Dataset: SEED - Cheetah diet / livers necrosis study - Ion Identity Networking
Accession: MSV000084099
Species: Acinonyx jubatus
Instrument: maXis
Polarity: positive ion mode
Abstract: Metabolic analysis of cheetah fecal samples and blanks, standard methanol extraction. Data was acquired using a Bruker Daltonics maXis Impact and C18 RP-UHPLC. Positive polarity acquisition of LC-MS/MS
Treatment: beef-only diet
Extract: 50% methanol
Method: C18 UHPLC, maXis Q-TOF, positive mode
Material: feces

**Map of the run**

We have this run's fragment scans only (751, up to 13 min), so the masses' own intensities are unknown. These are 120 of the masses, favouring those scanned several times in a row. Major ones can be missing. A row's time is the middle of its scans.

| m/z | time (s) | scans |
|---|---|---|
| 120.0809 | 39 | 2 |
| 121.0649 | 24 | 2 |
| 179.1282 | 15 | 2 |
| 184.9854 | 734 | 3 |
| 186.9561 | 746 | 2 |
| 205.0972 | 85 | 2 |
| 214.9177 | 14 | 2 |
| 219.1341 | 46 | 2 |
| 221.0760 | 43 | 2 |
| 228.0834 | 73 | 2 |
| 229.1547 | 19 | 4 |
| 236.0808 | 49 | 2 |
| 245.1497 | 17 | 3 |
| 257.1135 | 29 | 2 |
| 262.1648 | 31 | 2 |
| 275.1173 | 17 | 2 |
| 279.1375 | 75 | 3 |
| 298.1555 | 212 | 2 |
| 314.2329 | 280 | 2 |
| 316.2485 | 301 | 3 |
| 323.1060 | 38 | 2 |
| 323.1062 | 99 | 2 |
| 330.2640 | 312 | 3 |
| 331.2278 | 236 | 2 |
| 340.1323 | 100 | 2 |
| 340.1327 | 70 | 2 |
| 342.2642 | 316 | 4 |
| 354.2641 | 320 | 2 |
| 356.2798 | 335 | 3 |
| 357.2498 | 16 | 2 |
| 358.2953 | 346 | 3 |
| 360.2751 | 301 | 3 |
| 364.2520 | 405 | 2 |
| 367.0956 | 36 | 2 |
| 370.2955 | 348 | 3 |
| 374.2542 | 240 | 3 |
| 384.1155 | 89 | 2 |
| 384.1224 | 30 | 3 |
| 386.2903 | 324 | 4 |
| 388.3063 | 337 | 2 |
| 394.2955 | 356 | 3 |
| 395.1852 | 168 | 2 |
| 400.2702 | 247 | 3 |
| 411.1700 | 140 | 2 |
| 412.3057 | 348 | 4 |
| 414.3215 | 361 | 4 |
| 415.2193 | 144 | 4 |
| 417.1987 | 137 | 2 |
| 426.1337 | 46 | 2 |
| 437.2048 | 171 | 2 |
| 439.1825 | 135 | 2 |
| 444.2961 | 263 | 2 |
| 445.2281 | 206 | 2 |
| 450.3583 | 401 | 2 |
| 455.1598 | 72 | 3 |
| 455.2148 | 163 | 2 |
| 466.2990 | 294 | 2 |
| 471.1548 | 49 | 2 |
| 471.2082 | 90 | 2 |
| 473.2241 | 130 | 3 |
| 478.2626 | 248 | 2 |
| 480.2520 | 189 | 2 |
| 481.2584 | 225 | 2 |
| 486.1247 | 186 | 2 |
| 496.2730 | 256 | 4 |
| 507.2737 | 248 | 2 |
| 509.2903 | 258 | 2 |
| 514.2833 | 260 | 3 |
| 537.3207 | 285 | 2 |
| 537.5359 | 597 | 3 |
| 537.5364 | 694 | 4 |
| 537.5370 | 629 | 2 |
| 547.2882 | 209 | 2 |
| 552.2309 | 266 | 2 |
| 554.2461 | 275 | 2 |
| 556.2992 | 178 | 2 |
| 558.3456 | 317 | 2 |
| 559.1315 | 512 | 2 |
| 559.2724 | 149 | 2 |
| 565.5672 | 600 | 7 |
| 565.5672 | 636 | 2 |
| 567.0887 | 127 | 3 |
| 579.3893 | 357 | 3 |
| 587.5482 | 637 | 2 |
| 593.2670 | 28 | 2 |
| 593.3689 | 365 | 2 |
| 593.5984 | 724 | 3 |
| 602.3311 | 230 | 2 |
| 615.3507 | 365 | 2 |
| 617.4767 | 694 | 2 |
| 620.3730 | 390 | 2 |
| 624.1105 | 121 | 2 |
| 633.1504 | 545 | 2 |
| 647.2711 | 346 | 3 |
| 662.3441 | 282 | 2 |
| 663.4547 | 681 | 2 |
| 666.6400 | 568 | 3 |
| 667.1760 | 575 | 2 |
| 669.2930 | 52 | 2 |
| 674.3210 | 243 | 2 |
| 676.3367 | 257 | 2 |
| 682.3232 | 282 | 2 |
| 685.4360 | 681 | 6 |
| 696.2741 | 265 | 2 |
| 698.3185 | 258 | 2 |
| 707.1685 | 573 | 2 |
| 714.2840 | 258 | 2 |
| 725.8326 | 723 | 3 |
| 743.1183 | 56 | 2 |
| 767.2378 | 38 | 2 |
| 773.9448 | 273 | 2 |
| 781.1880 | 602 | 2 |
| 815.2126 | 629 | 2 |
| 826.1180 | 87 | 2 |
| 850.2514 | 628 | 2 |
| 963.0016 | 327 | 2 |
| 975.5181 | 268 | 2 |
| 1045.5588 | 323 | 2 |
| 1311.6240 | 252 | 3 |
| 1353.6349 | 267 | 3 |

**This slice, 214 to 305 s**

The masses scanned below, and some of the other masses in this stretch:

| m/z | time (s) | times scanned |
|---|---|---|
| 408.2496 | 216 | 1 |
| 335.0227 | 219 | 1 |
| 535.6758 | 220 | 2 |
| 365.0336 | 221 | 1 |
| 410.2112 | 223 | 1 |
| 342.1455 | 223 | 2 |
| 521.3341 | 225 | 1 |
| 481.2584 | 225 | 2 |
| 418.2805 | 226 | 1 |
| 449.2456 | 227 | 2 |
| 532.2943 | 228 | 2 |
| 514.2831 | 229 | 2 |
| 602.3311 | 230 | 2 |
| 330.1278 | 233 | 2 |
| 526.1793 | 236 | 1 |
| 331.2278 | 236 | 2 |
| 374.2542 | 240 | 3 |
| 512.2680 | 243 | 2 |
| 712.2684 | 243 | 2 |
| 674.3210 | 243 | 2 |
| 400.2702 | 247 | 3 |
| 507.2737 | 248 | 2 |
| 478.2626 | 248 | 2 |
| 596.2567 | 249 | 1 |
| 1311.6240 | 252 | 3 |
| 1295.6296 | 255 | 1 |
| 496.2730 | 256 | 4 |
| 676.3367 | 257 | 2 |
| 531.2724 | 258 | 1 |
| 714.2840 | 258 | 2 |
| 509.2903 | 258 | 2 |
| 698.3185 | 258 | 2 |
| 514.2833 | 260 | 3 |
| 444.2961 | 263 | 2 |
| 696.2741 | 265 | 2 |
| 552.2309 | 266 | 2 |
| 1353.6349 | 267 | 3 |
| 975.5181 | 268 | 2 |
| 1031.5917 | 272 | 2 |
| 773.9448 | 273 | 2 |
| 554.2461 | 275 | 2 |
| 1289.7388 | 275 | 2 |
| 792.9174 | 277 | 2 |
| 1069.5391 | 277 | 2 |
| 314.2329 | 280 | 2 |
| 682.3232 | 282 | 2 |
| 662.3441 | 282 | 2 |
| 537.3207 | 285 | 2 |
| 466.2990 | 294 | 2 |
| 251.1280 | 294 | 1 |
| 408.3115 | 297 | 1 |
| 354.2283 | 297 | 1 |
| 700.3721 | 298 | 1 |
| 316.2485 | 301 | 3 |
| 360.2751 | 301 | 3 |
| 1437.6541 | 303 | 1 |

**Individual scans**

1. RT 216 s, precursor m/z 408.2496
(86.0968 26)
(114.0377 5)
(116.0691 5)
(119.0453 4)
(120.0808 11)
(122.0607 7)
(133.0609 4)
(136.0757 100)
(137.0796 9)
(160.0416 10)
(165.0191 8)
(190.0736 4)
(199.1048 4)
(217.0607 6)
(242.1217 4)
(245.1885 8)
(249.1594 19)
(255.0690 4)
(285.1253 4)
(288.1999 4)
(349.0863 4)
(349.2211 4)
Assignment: Ion C21H34N3O5+, likely [M+H]+ of C21H33N3O5; structure open.
Annotated peaks: 249.1594: C14H21N2O2+; 217.0607: C11H9N2O3+; 165.0191: C8H5O4+; 136.0757: C8H10NO+; 133.0609: C4H9N2O3+; 122.0607: C7H8NO+; 120.0808: C8H10N+; 119.0453: C3H7N2O3+; 86.0968: C5H12N+
Structure candidates for C21H33N3O5 [M+H]+, most likely first: Tyr-Leu-Leu, CC(C)CC(NC(=O)C(CC(C)C)NC(=O)C(N)Cc1ccc(O)cc1)C(=O)O: 10%; Neurotensin 11-13, CCC(C)C(NC(=O)C(N)Cc1ccc(O)cc1)C(=O)NC(CC(C)C)C(=O)O: 4%; Tyr-Leu-Ile, CCC(C)C(NC(=O)C(CC(C)C)NC(=O)C(N)Cc1ccc(O)cc1)C(=O)O: 4%; not listed: 82%

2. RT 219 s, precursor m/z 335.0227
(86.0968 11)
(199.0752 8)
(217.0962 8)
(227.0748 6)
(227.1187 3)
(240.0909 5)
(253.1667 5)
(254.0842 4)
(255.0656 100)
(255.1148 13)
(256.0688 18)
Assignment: Neutral losses: SO3 to 255.0656. Small ions: 86.0968 C5H12N+.

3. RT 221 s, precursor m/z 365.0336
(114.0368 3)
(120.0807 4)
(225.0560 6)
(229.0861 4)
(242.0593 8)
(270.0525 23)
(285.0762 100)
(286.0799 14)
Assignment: Ion C16H13O8S+, likely [M+H]+ of C16H12O8S; structure open.
Annotated peaks: 285.0762: C16H13O5+; 270.0525: C15H10O5+•

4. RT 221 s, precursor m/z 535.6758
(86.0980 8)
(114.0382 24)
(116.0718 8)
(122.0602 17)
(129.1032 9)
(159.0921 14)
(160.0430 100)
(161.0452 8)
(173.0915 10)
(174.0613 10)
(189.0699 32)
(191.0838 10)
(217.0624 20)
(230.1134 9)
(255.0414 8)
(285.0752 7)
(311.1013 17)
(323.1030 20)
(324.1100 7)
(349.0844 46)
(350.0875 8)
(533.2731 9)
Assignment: Small ions: 159.0921 C10H11N2+, 122.0602 C7H8NO+.

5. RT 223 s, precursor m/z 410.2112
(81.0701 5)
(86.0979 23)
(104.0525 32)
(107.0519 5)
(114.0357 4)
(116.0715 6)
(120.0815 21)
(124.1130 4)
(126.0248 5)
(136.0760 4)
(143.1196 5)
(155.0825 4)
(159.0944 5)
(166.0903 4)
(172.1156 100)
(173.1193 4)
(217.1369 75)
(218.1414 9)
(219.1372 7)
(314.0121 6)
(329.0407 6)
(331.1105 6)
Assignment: Ion C20H32N3O4S+, likely [M+H]+ of C20H31N3O4S; structure open. Likely class: Polypeptides.
Annotated peaks: 217.1369: C10H21N2OS+; 172.1156: C9H18NS+; 166.0903: C6H16NO2S+; 159.0944: C7H15N2S+; 155.0825: C7H11N2O2+; 136.0760: C8H10NO+; 124.1130: C8H14N+; 120.0815: C8H10N+; 116.0715: C5H10NO2+; 107.0519: C4H11OS+; 104.0525: C4H10NS+; 81.0701: C6H9+

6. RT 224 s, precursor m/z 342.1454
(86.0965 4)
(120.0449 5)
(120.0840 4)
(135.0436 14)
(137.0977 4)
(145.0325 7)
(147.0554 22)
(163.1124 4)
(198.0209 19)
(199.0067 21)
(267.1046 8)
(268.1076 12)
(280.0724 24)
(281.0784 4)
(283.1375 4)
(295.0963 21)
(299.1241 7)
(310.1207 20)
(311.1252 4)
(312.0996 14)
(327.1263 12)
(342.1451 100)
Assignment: Best ion formula, uncertain: C18H20N3O4+.

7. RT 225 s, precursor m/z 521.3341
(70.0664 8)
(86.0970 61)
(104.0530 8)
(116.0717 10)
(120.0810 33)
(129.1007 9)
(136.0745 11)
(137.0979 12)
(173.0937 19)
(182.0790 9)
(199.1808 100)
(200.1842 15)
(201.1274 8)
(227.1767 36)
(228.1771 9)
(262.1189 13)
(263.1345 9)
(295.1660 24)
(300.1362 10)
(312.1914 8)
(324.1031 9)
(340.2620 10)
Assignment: Best ion formula, uncertain: C27H45N4O6+.
Annotated peaks: 312.1914: C15H26N3O4+; 295.1660: C15H23N2O4+; 262.1189: C13H16N3O3+; 227.1767: C12H23N2O2+; 201.1274: C14H17O+; 199.1808: C11H23N2O+; 136.0745: C6H8N4+•; 120.0810: C8H10N+; 116.0717: C5H10NO2+; 86.0970: C5H12N+

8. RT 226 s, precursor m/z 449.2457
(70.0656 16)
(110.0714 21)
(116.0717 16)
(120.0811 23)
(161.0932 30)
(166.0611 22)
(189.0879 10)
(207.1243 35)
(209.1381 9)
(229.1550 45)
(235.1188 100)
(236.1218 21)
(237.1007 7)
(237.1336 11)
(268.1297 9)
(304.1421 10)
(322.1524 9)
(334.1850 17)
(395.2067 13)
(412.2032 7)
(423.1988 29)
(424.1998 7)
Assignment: Probably not a sample metabolite as such: magnesium adduct ion, MgC17H37N4O8+.

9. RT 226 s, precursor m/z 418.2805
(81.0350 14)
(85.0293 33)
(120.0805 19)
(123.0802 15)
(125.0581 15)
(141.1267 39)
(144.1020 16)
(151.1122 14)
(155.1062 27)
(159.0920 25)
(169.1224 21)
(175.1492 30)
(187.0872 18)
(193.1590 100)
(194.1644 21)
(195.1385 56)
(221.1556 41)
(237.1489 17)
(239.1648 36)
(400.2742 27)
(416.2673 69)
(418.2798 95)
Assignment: Ion C21H40NO7+, likely [M+H]+ of C21H39NO7; structure open.
Annotated peaks: 418.2798: C21H40NO7+ (precursor); 239.1648: C14H23O3+; 195.1385: C12H19O2+; 193.1590: C13H21O+; 175.1492: C13H19+; 169.1224: C10H17O2+; 155.1062: C9H15O2+; 151.1122: C10H15O+; 144.1020: C7H14NO2+; 141.1267: C9H17O+; 123.0802: C8H11O+; 120.0805: C8H10N+; 85.0293: C4H5O2+

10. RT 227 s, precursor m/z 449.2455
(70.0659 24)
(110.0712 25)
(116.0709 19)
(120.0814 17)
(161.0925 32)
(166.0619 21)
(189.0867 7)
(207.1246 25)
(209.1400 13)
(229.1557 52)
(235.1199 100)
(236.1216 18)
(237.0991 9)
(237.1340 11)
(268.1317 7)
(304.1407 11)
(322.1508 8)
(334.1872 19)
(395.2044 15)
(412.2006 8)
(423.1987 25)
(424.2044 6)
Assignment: Probably not a sample metabolite as such: magnesium adduct ion, MgC17H37N4O8+.

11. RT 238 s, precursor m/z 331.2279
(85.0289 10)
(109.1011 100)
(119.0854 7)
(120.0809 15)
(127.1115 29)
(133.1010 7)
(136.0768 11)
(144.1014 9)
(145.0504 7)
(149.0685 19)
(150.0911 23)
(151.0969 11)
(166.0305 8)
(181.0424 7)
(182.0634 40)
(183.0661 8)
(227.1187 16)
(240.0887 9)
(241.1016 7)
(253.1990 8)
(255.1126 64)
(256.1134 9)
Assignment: Small ions: 133.1010 C10H13+, 120.0809 C8H10N+, 119.0854 C9H11+, 109.1011 C8H13+, 85.0289 C4H5O2+. Commonly read as 120.0809 (phenylalanine immonium), though other structures fit.

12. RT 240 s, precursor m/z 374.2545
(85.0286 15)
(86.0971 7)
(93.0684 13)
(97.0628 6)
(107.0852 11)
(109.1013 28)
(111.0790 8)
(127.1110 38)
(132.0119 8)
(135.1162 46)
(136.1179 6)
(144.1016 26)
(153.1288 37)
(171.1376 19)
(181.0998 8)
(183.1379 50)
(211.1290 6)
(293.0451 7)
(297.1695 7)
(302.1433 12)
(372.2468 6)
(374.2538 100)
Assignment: Ion C19H36NO6+, likely [M+H]+ of C19H35NO6; structure open. This scan alone may not settle the call.
Annotated peaks: 297.1695: C16H25O5+; 183.1379: C11H19O2+; 171.1376: C10H19O2+; 144.1016: C7H14NO2+; 135.1162: C10H15+; 109.1013: C8H13+; 107.0852: C8H11+; 86.0971: C5H12N+; 85.0286: C4H5O2+

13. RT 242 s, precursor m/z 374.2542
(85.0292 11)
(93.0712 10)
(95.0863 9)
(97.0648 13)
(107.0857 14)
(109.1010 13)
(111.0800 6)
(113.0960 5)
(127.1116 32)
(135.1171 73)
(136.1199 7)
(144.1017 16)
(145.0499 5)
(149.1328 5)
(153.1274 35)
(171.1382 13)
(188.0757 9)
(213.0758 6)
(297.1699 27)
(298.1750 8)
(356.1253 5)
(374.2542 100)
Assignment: Ion C19H36NO6+, likely [M+H]+ of C19H35NO6; structure open.
Annotated peaks: 374.2542: C19H36NO6+ (precursor); 297.1699: C16H25O5+; 171.1382: C10H19O2+; 153.1274: C10H17O+; 149.1328: C11H17+; 145.0499: C6H9O4+; 144.1017: C7H14NO2+; 135.1171: C10H15+; 127.1116: C8H15O+; 113.0960: C7H13O+; 111.0800: C7H11O+; 109.1010: C8H13+; 107.0857: C8H11+; 97.0648: C6H9O+; 95.0863: C7H11+; 85.0292: C4H5O2+
Structure candidates for C19H35NO6 [M+H]+, most likely first: CCCCCC(O)C1CCC(CC(=O)OC(CC(=O)[O-])C[N+](C)(C)C)O1 (in silico): 12%; not listed: 88%

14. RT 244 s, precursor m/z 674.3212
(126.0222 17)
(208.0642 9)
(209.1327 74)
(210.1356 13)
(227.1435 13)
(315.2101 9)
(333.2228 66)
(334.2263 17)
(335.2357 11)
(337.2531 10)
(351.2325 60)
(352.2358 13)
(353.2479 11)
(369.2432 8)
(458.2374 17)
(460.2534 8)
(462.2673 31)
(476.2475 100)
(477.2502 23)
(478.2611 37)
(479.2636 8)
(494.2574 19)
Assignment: Best ion formula, uncertain: C32H52NO12S+.
Annotated peaks: 494.2574: C26H40NO6S+; 478.2611: C29H36NO5+; 476.2475: C26H38NO5S+; 462.2673: C26H40NO4S+; 369.2432: C24H33O3+; 353.2479: C24H33O2+; 351.2325: C24H31O2+; 337.2531: C24H33O+; 333.2228: C24H29O+; 227.1435: C16H19O+; 209.1327: C16H17+; 208.0642: C7H14NO4S+; 126.0222: C2H8NO3S+
Structure candidates for C32H51NO12S [M+H]+, most likely first: CC(CCC(=O)NCCS(=O)(=O)O)C1CCC2C3C(O)CC4=CC(=O)CCC4(C)C3CC(OC3OC(CO)C(O)C(O)C3O)C12C (in silico): 8%; CC(CCC(=O)NCCS(=O)(=O)O)C1CCC2C3C(OC4OC(CO)C(O)C(O)C4O)CC4=CC(=O)CCC4(C)C3CC(O)C12C (in silico): 4%; not listed: 88%

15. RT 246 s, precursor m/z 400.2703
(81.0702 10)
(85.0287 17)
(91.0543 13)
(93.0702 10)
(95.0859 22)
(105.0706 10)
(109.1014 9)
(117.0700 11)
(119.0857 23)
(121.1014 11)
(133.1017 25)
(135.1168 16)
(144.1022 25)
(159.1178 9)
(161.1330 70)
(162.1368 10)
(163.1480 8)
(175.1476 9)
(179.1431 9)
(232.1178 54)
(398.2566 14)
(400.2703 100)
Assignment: Tentatively the lipid CAR 14:2;O2 (C21H37NO6, [M+H]+).
Annotated peaks: 400.2703: C21H38NO6+ (precursor); 232.1178: C10H18NO5+; 179.1431: C12H19O+; 175.1476: C13H19+; 163.1480: C12H19+; 161.1330: C12H17+; 159.1178: C12H15+; 144.1022: C7H14NO2+; 135.1168: C10H15+; 133.1017: C10H13+; 121.1014: C9H13+; 119.0857: C9H11+; 117.0700: C9H9+; 109.1014: C8H13+; 105.0706: C8H9+; 95.0859: C7H11+; 93.0702: C7H9+; 91.0543: C7H7+; 85.0287: C4H5O2+; 81.0702: C6H9+

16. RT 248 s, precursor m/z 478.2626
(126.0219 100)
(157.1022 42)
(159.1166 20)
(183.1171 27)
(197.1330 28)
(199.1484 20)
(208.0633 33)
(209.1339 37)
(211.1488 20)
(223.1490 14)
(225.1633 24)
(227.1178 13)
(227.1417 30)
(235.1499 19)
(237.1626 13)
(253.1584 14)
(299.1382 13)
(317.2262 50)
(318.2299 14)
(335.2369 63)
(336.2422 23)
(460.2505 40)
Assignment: Likely CC(CCC(=O)NCCS(=O)(=O)O)C1CCC2C3C(O)CC4CC(=O)CCC4(C)C3CC(O)C12C or a close isomer (C26H43NO7S, [M+H-2H2O]+). Likely class: Steroids and steroid derivatives.
Annotated peaks: 335.2369: C24H31O+; 317.2262: C24H29+; 253.1584: C18H21O+; 225.1633: C17H21+; 223.1490: C17H19+; 211.1488: C16H19+; 208.0633: C7H14NO4S+; 199.1484: C15H19+; 197.1330: C15H17+; 183.1171: C14H15+; 159.1166: C12H15+; 157.1022: C12H13+; 126.0219: C2H8NO3S+

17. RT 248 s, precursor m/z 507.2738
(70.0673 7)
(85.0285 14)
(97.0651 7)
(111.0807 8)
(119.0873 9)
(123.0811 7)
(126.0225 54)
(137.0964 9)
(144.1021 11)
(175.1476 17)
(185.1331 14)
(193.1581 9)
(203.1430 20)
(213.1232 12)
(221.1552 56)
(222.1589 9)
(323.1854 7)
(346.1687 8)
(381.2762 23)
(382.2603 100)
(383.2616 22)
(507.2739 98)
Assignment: Best ion formula, uncertain: C23H43N2O8S+.
Annotated peaks: 507.2739: C23H43N2O8S+ (precursor); 382.2603: C21H36NO5+; 381.2762: C21H37N2O4+; 346.1687: C16H28NO5S+; 323.1854: C18H27O5+; 213.1232: C10H17N2O3+; 203.1430: C14H19O+; 193.1581: C13H21O+; 185.1331: C14H17+; 175.1476: C13H19+; 144.1021: C7H14NO2+; 137.0964: C9H13O+; 126.0225: C2H8NO3S+; 123.0811: C8H11O+; 111.0807: C7H11O+; 97.0651: C6H9O+; 85.0285: C4H5O2+

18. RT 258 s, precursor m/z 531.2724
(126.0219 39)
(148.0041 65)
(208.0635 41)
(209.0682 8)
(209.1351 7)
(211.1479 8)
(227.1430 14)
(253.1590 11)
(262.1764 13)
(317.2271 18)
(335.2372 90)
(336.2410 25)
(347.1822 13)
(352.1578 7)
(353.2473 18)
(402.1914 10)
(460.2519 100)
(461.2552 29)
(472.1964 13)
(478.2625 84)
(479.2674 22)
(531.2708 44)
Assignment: Ion C23H44N2NaO8S+, likely [M+Na]+ of C23H44N2O8S; structure open. This scan alone may not settle the call.
Annotated peaks: 531.2708: C23H44N2NaO8S+ (precursor); 402.1914: C17H33NNaO6S+; 353.2473: C16H37N2O4S+; 347.1822: C15H27N2O7+; 335.2372: C16H35N2O3S+; 262.1764: C17H26S+•; 227.1430: C16H19O+; 211.1479: C16H19+; 126.0219: C2H8NO3S+
Structure candidates for C23H44N2O8S [M+Na]+, most likely first: C[N+](C)(C)CC(CC(=O)[O-])OC(=O)CCCCCCCCCCCCC(=O)NCCS(=O)(=O)O (in silico): 14%; not listed: 86%

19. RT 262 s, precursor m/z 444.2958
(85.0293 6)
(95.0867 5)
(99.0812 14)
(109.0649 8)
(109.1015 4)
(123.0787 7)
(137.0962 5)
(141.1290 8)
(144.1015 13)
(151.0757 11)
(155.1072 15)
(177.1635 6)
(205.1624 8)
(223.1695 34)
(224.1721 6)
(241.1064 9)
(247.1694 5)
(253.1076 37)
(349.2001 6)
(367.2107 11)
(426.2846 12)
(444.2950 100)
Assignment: Best ion formula, uncertain: C23H42NO7+.
Annotated peaks: 444.2950: C23H42NO7+ (precursor); 426.2846: C23H40NO6+; 223.1695: C14H23O2+; 177.1635: C13H21+; 155.1072: C9H15O2+; 151.0757: C9H11O2+; 144.1015: C7H14NO2+; 137.0962: C9H13O+; 109.1015: C8H13+; 109.0649: C7H9O+; 99.0812: C6H11O+; 85.0293: C4H5O2+

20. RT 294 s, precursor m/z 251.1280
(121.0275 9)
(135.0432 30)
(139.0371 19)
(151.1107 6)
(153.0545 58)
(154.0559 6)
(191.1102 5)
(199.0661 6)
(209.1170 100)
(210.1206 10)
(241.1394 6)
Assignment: Best ion formula, uncertain: C14H19O4+. Possibly formed in the source.
Annotated peaks: 209.1170: C12H17O3+; 153.0545: C8H9O3+

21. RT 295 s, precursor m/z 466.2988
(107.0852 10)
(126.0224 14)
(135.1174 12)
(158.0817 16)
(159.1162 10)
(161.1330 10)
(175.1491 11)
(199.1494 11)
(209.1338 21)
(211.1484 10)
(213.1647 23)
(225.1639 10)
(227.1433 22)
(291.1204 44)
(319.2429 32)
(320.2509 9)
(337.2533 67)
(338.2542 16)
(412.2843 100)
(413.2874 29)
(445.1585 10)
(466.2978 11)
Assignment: [M+H-H2O]+ of C26H45NO5S: Taurolithocholic acid, CC(CCC(=O)NCCS(=O)(=O)O)C1CCC2C3CCC4CC(O)CCC4(C)C3CCC12C, or an isomer much like it. Likely class: Steroids and steroid derivatives. This scan alone may not settle the call.
Annotated peaks: 466.2978: C26H44NO4S+ (precursor); 412.2843: C26H38NO3+; 337.2533: C24H33O+; 319.2429: C24H31+; 227.1433: C16H19O+; 225.1639: C17H21+; 213.1647: C16H21+; 211.1484: C16H19+; 209.1338: C16H17+; 199.1494: C15H19+; 175.1491: C13H19+; 161.1330: C12H17+; 159.1162: C12H15+; 158.0817: C7H12NO3+; 135.1174: C10H15+; 126.0224: C2H8NO3S+; 107.0852: C8H11+
Structure candidates for C26H45NO5S [M+H-H2O]+, most likely first: Taurolithocholic acid, CC(CCC(=O)NCCS(=O)(=O)O)C1CCC2C3CCC4CC(O)CCC4(C)C3CCC12C: 38%; not listed: 62%

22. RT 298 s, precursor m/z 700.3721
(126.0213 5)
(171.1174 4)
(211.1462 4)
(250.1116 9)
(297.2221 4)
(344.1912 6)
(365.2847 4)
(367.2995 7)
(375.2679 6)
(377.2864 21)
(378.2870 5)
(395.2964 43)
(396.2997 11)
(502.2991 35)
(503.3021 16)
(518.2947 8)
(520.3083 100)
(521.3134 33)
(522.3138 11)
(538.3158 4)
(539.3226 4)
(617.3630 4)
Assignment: Tentative formulas, best first: C42H49F3N3O3+, score 0.83. If right, neutral C42H48F3N3O3, [M+H]+. Under C42H49F3N3O3+: assigned product ions: 367.2995 C26H39O+, 211.1462 C8H20FN2O3+.

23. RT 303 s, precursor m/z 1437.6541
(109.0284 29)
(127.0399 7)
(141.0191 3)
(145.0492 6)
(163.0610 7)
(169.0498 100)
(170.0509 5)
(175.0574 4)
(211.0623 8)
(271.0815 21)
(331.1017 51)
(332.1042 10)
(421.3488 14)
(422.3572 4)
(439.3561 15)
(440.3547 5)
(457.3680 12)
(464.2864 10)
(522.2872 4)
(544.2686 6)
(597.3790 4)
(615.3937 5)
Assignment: C67H104O33, [M+H]+: soyasaponin Ab or an isomer (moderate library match). O(C(C)=O)C1C(COC(C)=O)OC(OC2C(O)COC(OC3C(O)C(C)(C)CC4C5=CCC6C7(C)CCC(OC8OC(C(=O)O)C(O)C(O)C8OC8OC(CO)C(O)C(O)C8OC8OC(CO)C(O)C(O)C8O)C(C)(CO)C7CCC6(C)C5(C)CCC43C)C2O)C(OC(C)=O)C1OC(C)=O. Class: Prenol lipids.

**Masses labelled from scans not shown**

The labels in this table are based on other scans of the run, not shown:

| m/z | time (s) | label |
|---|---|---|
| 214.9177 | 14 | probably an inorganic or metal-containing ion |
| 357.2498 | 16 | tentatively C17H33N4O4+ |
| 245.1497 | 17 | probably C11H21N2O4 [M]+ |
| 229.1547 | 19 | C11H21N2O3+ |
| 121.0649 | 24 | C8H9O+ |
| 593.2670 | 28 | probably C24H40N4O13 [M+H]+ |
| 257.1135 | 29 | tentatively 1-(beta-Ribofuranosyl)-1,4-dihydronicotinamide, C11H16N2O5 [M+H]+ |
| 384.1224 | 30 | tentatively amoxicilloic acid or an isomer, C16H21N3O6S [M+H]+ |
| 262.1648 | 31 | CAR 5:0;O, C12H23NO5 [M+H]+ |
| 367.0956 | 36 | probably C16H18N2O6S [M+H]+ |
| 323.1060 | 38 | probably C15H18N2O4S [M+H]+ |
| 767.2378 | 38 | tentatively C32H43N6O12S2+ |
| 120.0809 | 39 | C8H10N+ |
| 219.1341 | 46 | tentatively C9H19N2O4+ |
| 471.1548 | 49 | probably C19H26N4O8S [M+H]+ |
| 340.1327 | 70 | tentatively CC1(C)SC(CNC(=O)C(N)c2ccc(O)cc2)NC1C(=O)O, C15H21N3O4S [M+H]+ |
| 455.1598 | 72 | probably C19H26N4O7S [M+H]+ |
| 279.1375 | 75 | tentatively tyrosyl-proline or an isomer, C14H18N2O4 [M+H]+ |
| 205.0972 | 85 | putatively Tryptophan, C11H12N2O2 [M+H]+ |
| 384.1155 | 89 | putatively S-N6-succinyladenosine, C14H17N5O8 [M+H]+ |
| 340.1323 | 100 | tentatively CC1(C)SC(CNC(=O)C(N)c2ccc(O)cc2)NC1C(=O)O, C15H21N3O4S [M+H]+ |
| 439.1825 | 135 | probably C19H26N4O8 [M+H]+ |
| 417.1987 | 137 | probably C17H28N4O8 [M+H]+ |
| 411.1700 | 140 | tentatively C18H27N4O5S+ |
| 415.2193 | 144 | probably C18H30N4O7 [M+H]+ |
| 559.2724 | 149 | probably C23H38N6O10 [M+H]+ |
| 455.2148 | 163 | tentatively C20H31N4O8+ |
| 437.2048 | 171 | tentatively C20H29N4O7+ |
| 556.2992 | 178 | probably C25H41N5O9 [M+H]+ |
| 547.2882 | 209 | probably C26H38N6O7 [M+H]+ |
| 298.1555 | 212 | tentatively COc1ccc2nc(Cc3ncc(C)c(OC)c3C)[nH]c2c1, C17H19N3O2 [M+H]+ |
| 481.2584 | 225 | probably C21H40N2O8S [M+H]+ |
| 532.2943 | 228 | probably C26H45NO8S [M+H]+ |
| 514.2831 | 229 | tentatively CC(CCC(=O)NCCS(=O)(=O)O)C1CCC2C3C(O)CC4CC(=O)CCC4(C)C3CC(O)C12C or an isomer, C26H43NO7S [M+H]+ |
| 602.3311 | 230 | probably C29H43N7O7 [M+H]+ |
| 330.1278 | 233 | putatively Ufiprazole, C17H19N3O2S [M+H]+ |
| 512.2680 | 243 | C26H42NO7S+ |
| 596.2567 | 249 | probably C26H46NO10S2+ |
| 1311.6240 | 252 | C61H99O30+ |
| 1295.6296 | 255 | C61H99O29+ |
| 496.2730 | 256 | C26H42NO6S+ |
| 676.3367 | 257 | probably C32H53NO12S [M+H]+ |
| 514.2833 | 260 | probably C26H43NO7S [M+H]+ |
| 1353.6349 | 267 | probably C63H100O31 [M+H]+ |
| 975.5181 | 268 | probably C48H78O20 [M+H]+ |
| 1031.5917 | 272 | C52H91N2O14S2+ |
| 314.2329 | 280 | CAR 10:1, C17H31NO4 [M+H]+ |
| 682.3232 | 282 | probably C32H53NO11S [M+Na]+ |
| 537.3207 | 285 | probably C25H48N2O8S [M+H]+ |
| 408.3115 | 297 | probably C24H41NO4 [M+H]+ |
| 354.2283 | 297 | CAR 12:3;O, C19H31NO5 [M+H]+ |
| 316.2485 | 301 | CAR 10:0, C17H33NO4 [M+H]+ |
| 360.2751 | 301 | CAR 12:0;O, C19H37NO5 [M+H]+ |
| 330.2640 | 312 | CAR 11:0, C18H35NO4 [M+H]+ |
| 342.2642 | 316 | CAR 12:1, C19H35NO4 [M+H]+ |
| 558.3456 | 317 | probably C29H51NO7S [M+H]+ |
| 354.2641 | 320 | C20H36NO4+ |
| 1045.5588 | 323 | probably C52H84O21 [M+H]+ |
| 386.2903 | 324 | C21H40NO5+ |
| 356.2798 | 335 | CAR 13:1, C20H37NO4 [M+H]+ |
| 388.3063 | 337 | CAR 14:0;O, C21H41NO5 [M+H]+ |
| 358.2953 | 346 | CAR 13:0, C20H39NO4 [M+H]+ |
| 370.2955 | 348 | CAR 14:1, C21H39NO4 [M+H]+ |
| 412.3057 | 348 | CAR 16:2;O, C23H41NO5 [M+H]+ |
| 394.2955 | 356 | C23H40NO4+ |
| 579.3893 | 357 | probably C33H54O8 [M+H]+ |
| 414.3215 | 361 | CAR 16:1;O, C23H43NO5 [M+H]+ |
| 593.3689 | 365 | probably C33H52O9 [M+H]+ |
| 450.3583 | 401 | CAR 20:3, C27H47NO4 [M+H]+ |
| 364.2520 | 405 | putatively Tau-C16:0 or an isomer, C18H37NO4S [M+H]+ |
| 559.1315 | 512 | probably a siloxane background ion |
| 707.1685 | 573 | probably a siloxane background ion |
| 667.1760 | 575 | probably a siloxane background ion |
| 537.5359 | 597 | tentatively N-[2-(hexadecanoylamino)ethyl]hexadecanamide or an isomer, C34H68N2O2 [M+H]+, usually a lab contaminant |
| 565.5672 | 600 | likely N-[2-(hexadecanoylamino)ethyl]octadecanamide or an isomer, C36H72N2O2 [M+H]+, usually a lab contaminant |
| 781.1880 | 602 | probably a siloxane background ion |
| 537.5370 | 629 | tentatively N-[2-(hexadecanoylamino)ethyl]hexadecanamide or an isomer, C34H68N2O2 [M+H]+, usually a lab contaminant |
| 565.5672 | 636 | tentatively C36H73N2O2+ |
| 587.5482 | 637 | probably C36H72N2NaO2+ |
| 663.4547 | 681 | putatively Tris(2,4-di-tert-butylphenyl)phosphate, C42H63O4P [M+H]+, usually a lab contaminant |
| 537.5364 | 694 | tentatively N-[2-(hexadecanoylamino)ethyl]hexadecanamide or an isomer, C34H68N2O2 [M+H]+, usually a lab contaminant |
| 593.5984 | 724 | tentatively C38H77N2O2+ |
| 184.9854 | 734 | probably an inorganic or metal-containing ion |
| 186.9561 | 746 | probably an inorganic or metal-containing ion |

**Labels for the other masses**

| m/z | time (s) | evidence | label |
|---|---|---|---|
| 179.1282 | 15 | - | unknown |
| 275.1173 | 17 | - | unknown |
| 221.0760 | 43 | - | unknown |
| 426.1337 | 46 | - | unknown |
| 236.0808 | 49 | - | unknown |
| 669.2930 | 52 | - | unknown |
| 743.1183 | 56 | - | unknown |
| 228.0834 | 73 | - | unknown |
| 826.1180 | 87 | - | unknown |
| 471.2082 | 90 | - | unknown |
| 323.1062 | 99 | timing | probably [M+H-NH3]+ of the molecule that gives 340.1323 (tentatively CC1(C)SC(CNC(=O)C(N)c2ccc(O)cc2)NC1C(=O)O) |
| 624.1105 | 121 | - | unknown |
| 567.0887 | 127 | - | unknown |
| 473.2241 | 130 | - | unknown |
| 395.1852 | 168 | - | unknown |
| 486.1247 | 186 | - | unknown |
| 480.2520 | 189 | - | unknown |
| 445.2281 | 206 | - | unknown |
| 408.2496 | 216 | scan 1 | probably C21H33N3O5 [M+H]+ |
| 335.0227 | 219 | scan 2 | unknown |
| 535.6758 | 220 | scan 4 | unknown |
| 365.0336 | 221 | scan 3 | probably C16H12O8S [M+H]+ |
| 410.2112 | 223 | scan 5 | probably C20H31N3O4S [M+H]+ |
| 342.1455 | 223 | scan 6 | tentatively C18H20N3O4+ |
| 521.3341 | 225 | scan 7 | tentatively C27H45N4O6+ |
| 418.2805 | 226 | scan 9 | probably C21H39NO7 [M+H]+ |
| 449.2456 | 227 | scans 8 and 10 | probably a magnesium adduct ion |
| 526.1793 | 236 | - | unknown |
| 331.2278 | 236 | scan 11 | unknown |
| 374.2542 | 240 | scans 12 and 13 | probably C19H35NO6 [M+H]+ |
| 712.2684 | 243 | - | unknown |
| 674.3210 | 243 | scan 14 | tentatively C32H52NO12S+ |
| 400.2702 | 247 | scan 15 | tentatively CAR 14:2;O2, C21H37NO6 [M+H]+ |
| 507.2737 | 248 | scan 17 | tentatively C23H43N2O8S+ |
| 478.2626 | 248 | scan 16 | likely CC(CCC(=O)NCCS(=O)(=O)O)C1CCC2C3C(O)CC4CC(=O)CCC4(C)C3CC(O)C12C or an isomer, C26H43NO7S [M+H-2H2O]+ |
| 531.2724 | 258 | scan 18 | probably C23H44N2O8S [M+Na]+ |
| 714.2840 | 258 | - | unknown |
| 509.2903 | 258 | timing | probably [M+H]+ of the molecule that gives 531.2724 (C23H44N2O8S) |
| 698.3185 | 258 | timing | probably [M+Na]+ of the molecule that gives 676.3367 (C32H53NO12S) |
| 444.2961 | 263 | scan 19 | tentatively C23H42NO7+ |
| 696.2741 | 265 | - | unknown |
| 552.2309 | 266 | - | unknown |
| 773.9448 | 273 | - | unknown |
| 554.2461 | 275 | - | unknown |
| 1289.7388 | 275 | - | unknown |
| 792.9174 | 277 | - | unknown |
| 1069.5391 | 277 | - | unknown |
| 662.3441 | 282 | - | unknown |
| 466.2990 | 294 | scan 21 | likely Taurolithocholic acid or an isomer, C26H45NO5S [M+H-H2O]+ |
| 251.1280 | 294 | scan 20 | tentatively C14H19O4+ |
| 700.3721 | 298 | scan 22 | unknown |
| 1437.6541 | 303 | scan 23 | tentatively soyasaponin Ab or an isomer, C67H104O33 [M+H]+ |
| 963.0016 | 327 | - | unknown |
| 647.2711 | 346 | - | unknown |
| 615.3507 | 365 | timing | probably [M+Na]+ of the molecule that gives 593.3689 (C33H52O9) |
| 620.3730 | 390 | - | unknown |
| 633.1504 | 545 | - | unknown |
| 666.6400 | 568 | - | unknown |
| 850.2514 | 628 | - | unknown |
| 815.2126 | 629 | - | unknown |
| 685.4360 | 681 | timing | probably [M+Na]+ of the molecule that gives 663.4547 (putatively Tris(2,4-di-tert-butylphenyl)phosphate), usually a lab contaminant |
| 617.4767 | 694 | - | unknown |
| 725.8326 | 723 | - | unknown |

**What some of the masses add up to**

- At 100 s, 2 masses probably come from one molecule, tentatively CC1(C)SC(CNC(=O)C(N)c2ccc(O)cc2)NC1C(=O)O (C15H21N3O4S): 340.1323 [M+H]+ and 323.1062 [M+H-NH3]+.
- At 257 s, 2 masses probably come from one molecule, C32H53NO12S: 676.3367 [M+H]+ and 698.3185 [M+Na]+.
- At 258 s, 2 masses probably come from one molecule, C23H44N2O8S: 531.2724 [M+Na]+ and 509.2903 [M+H]+.
- At 365 s, 2 masses probably come from one molecule, C33H52O9: 593.3689 [M+H]+ and 615.3507 [M+Na]+.
- At 681 s, 2 masses probably come from one molecule, putatively Tris(2,4-di-tert-butylphenyl)phosphate (C42H63O4P), usually a lab contaminant: 663.4547 [M+H]+ and 685.4360 [M+Na]+.